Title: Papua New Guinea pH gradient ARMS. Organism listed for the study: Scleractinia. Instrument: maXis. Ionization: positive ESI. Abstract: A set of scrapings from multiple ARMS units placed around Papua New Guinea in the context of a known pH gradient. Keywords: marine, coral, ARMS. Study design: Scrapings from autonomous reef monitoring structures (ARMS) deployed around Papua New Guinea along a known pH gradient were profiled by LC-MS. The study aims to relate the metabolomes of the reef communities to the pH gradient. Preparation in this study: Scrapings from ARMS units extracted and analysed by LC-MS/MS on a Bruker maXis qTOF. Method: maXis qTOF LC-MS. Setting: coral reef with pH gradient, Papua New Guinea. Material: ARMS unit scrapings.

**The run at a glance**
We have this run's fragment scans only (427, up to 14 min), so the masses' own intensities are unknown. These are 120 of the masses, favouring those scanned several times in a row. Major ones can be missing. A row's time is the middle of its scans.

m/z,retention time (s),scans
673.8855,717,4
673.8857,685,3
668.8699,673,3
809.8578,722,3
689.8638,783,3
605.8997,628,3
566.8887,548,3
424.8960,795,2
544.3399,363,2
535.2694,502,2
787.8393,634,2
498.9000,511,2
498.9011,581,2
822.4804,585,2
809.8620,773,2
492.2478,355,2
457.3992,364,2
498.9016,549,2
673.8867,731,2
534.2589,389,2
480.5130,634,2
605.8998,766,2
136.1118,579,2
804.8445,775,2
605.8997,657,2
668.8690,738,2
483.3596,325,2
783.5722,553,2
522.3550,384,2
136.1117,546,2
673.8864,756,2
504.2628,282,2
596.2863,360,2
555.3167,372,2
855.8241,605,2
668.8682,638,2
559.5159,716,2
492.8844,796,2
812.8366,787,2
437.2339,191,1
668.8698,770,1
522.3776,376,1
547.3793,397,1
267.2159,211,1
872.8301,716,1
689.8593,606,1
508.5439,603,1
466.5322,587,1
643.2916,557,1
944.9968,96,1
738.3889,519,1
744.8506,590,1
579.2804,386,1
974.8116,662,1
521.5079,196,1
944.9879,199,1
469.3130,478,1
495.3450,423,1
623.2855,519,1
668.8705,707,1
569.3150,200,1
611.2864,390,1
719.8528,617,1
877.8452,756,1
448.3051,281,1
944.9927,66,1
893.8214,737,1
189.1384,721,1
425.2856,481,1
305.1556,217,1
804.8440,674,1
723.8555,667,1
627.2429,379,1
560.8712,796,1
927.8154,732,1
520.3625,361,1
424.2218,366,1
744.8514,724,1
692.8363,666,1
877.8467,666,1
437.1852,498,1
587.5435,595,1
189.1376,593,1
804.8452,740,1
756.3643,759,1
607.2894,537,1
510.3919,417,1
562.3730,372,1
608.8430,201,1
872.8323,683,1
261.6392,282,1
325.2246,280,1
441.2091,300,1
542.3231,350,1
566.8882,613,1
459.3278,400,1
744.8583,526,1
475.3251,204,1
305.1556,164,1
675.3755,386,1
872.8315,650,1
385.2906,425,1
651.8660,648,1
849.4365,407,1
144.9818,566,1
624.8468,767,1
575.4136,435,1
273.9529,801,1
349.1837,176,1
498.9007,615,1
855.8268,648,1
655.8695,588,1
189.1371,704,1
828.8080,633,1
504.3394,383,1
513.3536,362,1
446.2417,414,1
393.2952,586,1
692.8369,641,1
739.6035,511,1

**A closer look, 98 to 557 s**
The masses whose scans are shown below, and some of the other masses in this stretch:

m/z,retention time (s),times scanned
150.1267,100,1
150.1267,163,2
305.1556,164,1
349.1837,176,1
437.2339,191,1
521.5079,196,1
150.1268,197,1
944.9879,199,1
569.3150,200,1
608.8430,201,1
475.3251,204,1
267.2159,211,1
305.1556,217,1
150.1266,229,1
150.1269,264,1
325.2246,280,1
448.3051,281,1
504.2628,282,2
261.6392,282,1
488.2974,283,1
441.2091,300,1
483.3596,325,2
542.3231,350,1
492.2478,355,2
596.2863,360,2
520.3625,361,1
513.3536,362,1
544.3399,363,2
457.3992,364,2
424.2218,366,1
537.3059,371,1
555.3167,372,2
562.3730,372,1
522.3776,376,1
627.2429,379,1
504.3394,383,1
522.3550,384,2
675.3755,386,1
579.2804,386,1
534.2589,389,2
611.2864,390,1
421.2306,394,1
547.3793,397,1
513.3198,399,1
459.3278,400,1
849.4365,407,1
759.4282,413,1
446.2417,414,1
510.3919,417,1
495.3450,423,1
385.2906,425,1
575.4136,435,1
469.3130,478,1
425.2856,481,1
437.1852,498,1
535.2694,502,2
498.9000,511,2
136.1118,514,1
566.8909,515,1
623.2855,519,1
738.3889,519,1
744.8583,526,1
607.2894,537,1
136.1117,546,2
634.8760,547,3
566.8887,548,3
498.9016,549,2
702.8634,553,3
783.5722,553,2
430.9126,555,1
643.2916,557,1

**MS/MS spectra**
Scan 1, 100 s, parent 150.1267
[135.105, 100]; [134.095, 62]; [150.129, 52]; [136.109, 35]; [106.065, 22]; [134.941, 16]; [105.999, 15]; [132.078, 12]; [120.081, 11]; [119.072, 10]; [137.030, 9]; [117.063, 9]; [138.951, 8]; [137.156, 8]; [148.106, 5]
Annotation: Best ion formula, uncertain: C10H16N+. A better scan would help confirm this. (p = 0.72).
Fragment ions:
106.065 C7H8N+ (C3H8 lost)
120.081 C8H10N+ (C2H6 lost)
134.095 C9H12N+ (CH4 lost)
150.129 C10H16N+ (precursor)

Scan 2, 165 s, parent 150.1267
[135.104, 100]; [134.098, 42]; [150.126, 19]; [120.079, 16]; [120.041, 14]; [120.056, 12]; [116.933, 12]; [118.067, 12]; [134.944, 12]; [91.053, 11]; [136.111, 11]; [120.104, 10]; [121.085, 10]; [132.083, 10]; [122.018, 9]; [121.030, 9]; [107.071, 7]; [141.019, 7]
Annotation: Best ion formula, uncertain: C10H16N+. A better scan would help confirm this. (p = 0.89).
Fragment ions:
91.053 C7H7+ (C3H9N lost)
120.079 C8H10N+ (C2H6 lost)
136.111 C9H14N+ (CH2 lost)
150.126 C10H16N+ (precursor)

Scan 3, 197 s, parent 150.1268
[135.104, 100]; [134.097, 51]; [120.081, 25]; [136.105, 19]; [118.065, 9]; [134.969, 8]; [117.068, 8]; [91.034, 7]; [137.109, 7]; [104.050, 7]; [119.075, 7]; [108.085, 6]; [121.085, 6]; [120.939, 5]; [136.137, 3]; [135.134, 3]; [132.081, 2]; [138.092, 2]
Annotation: Best ion formula, uncertain: C10H16N+. A better scan would help confirm this. (p = 0.80).
Fragment ions:
120.081 C8H10N+ (C2H6 lost)
134.097 C9H12N+ (CH4 lost)

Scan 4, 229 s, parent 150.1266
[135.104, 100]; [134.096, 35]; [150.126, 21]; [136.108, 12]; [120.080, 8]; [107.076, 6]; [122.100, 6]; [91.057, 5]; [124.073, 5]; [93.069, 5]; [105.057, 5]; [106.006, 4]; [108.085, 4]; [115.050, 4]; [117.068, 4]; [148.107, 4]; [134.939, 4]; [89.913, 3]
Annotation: Best ion formula, uncertain: C10H16N+. A better scan would help confirm this. (p = 0.84).
Fragment ions:
93.069 C7H9+ (C3H7N lost)
120.080 C8H10N+ (C2H6 lost)
134.096 C9H12N+ (CH4 lost)
150.126 C10H16N+ (precursor)

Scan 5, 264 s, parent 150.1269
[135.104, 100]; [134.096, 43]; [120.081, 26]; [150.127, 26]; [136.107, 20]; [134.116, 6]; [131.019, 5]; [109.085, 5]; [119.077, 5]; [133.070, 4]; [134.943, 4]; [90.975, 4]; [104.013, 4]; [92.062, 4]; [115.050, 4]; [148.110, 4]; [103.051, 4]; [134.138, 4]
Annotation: Best ion formula, uncertain: C10H16N+. A better scan would help confirm this. (p = 0.89).
Fragment ions:
120.081 C8H10N+ (C2H6 lost)
134.096 C9H12N+ (CH4 lost)
150.127 C10H16N+ (precursor)

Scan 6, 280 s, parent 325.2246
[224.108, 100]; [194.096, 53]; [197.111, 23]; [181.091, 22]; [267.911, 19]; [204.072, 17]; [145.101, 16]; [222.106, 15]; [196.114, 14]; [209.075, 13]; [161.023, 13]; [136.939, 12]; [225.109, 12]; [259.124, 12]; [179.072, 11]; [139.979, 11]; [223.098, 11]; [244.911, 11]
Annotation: Best ion formula, uncertain: C21H29N2O+. A better scan would help confirm this. Some main peaks are unassigned, so the spectrum may be mixed.

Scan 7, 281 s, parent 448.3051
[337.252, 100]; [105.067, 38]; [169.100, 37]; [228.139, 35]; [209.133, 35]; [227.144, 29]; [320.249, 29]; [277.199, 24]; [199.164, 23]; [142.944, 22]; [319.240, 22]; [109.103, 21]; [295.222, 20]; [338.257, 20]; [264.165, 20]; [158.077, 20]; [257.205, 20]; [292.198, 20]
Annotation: Tentatively glycocholic acid, CC(CCC(=O)NCC(=O)O)C1CCC2C3C(O)CC4CC(O)CCC4(C)C3CC(O)C12C or a related isomer (C26H43NO6, [M+H-H2O]+). (p = 0.58).
Fragment ions:
169.100 C13H13+
209.133 C16H17+
227.144 C16H19O+
228.139 C15H18NO+
277.199 C14H29O5+ (C12H13N lost)
319.240 C24H31+
337.252 C24H33O+

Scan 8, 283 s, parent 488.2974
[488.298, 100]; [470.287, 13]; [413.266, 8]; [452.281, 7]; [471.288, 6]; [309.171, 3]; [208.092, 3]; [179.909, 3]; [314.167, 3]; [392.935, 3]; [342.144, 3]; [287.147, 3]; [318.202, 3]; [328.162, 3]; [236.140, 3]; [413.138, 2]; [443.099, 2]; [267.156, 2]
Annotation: Tentatively glycocholic acid, CC(CCC(=O)NCC(=O)O)C1CCC2C3C(O)CC4CC(O)CCC4(C)C3CC(O)C12C or a related isomer (C26H43NO6, [M+Na]+). (p = 0.58). Likely class: Steroids and steroid derivatives.
Fragment ions:
208.092 C9H15NNaO3+
236.140 C15H19NNa+
309.171 C17H25O5+ (C9H18NNaO lost)
413.266 C24H38NaO4+ (C2H5NO2 lost)
470.287 C26H41NNaO5+ (H2O lost)
488.298 C26H43NNaO6+ (precursor)

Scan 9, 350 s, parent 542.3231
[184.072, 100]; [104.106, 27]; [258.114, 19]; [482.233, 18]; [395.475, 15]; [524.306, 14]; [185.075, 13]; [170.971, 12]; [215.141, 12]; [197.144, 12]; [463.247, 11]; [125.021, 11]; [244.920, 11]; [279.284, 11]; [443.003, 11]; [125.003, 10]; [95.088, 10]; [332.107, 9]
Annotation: A weak lead: LPC 20:5, C28H48NO7P, [M+H]+. (p = 0.58).
Fragment ions:
104.106 C5H14NO+
125.021 C6H5O3+
184.072 C5H15NO4P+
215.141 C15H19O+
258.114 C15H16NO3+
524.306 C28H47NO6P+ (H2O lost)

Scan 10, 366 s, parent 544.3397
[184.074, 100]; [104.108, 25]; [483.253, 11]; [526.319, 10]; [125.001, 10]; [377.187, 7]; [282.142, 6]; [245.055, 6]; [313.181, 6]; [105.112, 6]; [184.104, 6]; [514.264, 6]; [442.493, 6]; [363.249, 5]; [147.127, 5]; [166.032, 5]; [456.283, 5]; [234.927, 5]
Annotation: A weak lead: LPC 20:4, C28H50NO7P, [M+H]+. (p = 0.58).
Fragment ions:
104.108 C5H14NO+
125.001 C2H6O4P+
245.055 C10H14O5P+
363.249 C22H35O4+ (C6H16NO3P lost)
456.283 C24H43NO5P+ (C4H8O2 lost)

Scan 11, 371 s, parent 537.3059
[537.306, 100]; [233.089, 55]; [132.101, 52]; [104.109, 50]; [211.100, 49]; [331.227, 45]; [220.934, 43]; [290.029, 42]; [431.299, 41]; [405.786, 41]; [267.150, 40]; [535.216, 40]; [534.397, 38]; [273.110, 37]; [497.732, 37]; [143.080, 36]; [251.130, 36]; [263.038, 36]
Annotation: Best ion formula, uncertain: C24H52NaO7P2+. This ion alone may not settle the call.

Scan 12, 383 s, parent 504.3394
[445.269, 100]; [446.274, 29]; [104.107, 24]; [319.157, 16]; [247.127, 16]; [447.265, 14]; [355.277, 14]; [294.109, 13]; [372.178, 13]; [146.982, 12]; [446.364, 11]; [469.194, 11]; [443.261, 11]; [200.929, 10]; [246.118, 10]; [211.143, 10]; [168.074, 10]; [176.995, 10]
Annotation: A weak lead: LPC O-16:0, C24H52NO6P, [M+Na]+. (p = 0.58).
Fragment ions:
104.107 C5H14NO+
294.109 C9H22NNaO6P+
445.269 C21H43NaO6P+ (C3H9N lost)

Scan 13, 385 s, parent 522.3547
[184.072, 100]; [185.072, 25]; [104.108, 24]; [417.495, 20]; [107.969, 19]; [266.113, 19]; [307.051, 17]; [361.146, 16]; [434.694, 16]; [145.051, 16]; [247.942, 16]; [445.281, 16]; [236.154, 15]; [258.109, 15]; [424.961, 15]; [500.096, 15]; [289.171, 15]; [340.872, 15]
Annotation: Best ion formula, uncertain: C26H53NO7P+. Some main peaks are unassigned, so the spectrum may be mixed.

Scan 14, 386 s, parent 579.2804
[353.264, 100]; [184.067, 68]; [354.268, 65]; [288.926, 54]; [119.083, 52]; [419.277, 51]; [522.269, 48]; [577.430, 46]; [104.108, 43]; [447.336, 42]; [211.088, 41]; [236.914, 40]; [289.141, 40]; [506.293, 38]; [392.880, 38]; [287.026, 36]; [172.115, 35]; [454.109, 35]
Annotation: Composition C25H48NaO11S+; not identified further. A better scan would help confirm this.

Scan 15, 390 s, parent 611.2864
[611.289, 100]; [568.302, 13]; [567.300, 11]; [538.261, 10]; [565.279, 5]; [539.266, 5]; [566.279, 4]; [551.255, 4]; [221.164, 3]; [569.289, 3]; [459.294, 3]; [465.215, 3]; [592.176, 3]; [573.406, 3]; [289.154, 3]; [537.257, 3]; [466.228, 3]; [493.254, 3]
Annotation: Best ion formula, uncertain: C35H39N4O6+. (p = 0.58).
Fragment ions:
221.164 C13H21N2O+
289.154 C16H21N2O3+
538.261 C34H36NO5+ (CH3N3O lost)
539.266 C32H35N4O4+ (C3H4O2 lost)
551.255 C34H35N2O5+ (CH4N2O lost)
565.279 C34H37N4O4+ (CH2O2 lost)
567.300 C34H39N4O4+ (CO2 lost)
611.289 C35H39N4O6+ (precursor)

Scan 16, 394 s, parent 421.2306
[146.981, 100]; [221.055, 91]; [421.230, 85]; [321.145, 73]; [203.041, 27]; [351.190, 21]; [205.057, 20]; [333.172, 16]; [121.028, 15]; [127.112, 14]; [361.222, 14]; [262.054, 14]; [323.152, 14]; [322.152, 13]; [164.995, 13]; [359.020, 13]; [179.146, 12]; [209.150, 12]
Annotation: [M+Na]+ of C18H39O7P; best candidate, uncertain: Tri(butoxyethyl)phosphate, CCCCOCCOP(=O)(OCCOCCCC)OCCOCCCC. (p = 0.61). Likely class: Organic phosphoric acids and derivatives.
Fragment ions:
121.028 C7H5O2+
127.112 C8H15O+
146.981 C2H5NaO4P+
205.057 C6H15NaO4P+
209.150 C11H22NaO2+
321.145 C12H27NaO6P+ (C6H12O lost)
421.230 C18H39NaO7P+ (precursor)
Candidates for C18H39O7P [M+Na]+, with the chance of each:
65% Tri(butoxyethyl)phosphate, CCCCOCCOP(=O)(OCCOCCCC)OCCOCCCC
35% other

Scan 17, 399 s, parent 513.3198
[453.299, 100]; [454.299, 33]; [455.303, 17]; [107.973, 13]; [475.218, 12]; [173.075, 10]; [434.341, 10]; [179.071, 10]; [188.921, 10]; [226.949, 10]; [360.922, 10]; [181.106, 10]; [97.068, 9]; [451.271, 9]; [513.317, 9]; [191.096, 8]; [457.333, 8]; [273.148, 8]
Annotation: Best ion formula, uncertain: C29H46NaO6+. A better scan would help confirm this. (p = 0.78).
Fragment ions:
179.071 C10H11O3+
181.106 C7H17O5+
513.317 C29H46NaO6+ (precursor)

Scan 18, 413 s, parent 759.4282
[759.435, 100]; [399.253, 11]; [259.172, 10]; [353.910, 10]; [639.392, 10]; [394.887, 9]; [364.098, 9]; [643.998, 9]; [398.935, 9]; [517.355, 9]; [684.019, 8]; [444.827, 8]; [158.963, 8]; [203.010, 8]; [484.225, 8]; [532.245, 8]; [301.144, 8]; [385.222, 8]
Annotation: Best ion formula, uncertain: C40H64NaO12+. (p = 0.82).
Fragment ions:
301.144 C18H21O4+
517.355 C31H49O6+
759.435 C40H64NaO12+ (precursor)

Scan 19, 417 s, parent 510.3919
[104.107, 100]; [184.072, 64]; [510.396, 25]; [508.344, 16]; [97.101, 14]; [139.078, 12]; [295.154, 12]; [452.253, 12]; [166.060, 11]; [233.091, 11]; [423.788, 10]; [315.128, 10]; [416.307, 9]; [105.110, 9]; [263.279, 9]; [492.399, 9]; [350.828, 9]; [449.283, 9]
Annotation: Likely formula C26H56NO6P ([M+H]+, ion C26H57NO6P+). (p = 0.80). Likely class: Glycerophospholipids.
Fragment ions:
97.101 C7H13+
104.107 C5H14NO+
184.072 C5H15NO4P+
233.091 C10H18O4P+
510.396 C26H57NO6P+ (precursor)

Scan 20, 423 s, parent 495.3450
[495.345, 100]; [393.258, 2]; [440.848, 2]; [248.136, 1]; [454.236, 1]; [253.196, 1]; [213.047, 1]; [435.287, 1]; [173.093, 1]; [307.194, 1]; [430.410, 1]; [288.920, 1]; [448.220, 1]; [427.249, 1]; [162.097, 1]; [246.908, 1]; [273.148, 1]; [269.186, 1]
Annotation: Best ion formula, uncertain: C30H48NaO4+. This ion alone may not settle the call.

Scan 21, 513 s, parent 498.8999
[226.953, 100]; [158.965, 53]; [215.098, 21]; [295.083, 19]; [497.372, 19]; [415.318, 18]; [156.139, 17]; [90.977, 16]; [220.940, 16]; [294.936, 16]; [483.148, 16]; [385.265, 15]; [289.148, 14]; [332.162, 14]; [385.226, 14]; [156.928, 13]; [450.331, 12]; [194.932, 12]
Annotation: Likely salt cluster ion. A better scan would help confirm this. (p = 0.75)

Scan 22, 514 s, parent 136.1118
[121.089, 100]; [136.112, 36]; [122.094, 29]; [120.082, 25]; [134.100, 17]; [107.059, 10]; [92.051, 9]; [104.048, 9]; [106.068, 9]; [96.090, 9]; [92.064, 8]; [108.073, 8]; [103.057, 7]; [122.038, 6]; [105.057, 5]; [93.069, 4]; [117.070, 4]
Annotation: Best ion formula, uncertain: C9H14N+. A better scan would help confirm this. (p = 0.87).
Fragment ions:
92.051 C6H6N+ (C3H8 lost)
93.069 C7H9+ (C2H5N lost)
120.082 C8H10N+ (CH4 lost)
136.112 C9H14N+ (precursor)

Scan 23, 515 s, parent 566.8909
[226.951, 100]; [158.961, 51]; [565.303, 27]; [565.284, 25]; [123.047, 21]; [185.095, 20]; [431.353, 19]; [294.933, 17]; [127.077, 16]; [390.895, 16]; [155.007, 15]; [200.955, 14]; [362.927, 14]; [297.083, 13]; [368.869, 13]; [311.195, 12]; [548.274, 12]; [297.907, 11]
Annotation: Likely salt cluster ion. A better scan would help confirm this. (p = 0.84)

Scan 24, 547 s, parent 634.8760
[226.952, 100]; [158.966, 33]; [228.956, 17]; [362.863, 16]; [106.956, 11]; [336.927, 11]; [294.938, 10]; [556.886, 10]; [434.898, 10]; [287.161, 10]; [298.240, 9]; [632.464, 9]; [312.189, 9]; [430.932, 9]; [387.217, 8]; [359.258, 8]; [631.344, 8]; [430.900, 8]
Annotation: Likely salt cluster ion. A better scan would help confirm this. (p = 0.78)

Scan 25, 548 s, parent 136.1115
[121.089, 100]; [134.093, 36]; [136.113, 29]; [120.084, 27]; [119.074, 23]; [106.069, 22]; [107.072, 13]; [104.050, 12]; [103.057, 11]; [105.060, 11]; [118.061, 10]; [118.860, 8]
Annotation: Best ion formula, uncertain: C9H14N+. A better scan would help confirm this.

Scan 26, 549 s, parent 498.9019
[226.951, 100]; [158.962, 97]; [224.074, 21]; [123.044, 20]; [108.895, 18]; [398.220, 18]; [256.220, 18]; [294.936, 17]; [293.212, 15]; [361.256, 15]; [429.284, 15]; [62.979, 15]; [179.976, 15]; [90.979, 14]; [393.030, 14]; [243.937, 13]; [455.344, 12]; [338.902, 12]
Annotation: Likely salt cluster ion. A better scan would help confirm this. (p = 0.77)

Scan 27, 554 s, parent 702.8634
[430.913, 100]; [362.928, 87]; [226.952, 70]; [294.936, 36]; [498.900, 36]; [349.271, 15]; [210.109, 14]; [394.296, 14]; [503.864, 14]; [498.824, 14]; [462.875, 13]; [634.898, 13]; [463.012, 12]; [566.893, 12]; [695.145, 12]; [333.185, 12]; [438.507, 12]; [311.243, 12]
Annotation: Likely salt cluster ion. A better scan would help confirm this. (p = 0.73)

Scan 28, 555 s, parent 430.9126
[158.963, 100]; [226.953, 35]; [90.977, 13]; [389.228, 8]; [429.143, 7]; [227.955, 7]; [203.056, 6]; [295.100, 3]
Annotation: Likely salt cluster ion. (p = 0.84)

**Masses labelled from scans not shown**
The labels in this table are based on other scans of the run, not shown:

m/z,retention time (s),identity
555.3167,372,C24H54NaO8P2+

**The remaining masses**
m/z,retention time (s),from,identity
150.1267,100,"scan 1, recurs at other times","tentatively C10H16N+ (perhaps background, or a peak's tail)"
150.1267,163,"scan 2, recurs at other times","tentatively C10H16N+ (perhaps background, or a peak's tail)"
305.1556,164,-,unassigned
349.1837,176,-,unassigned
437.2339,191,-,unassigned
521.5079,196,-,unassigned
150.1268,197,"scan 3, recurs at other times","tentatively C10H16N+ (perhaps background, or a peak's tail)"
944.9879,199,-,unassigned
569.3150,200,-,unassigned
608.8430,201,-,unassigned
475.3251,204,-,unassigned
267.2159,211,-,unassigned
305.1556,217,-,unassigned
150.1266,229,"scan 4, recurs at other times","tentatively C10H16N+ (perhaps background, or a peak's tail)"
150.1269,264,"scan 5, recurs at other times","tentatively C10H16N+ (perhaps background, or a peak's tail)"
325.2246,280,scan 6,tentatively C21H29N2O+ (the spectrum may be mixed)
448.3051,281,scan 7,"tentatively glycocholic acid or an isomer, C26H43NO6 [M+H-H2O]+"
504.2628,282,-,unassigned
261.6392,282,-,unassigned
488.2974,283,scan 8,"tentatively glycocholic acid or an isomer, C26H43NO6 [M+Na]+"
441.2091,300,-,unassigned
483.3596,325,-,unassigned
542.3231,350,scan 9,"tentatively LPC 20:5, C28H48NO7P [M+H]+"
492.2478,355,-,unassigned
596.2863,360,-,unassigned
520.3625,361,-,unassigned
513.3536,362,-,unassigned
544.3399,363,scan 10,"tentatively LPC 20:4, C28H50NO7P [M+H]+"
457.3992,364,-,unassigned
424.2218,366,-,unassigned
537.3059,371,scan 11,tentatively C24H52NaO7P2+
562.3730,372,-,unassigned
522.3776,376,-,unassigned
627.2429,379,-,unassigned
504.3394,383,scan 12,"tentatively LPC O-16:0, C24H52NO6P [M+Na]+"
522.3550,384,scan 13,tentatively C26H53NO7P+ (the spectrum may be mixed)
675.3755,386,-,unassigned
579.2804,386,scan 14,probably C25H48NaO11S+
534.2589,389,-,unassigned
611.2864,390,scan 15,tentatively C35H39N4O6+
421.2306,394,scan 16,"tentatively Tri(butoxyethyl)phosphate, C18H39O7P [M+Na]+, usually a lab contaminant"
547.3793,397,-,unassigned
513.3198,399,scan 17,tentatively C29H46NaO6+
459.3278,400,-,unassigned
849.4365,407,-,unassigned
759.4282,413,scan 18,tentatively C40H64NaO12+
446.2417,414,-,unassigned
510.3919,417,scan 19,probably C26H56NO6P [M+H]+
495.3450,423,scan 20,tentatively C30H48NaO4+
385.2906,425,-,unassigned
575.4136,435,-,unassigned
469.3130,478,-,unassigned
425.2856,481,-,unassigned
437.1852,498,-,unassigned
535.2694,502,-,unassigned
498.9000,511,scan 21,probably a salt cluster ion
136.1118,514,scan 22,tentatively C9H14N+
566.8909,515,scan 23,probably a salt cluster ion
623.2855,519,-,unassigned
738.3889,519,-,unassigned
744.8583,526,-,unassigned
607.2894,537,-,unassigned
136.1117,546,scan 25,tentatively C9H14N+
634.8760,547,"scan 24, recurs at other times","probably a salt cluster ion (perhaps background, or a peak's tail)"
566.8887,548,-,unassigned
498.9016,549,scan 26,probably a salt cluster ion
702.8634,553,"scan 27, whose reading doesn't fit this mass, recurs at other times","unassigned (perhaps background, or a peak's tail)"
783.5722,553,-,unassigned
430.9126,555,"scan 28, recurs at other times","probably a salt cluster ion (perhaps background, or a peak's tail)"
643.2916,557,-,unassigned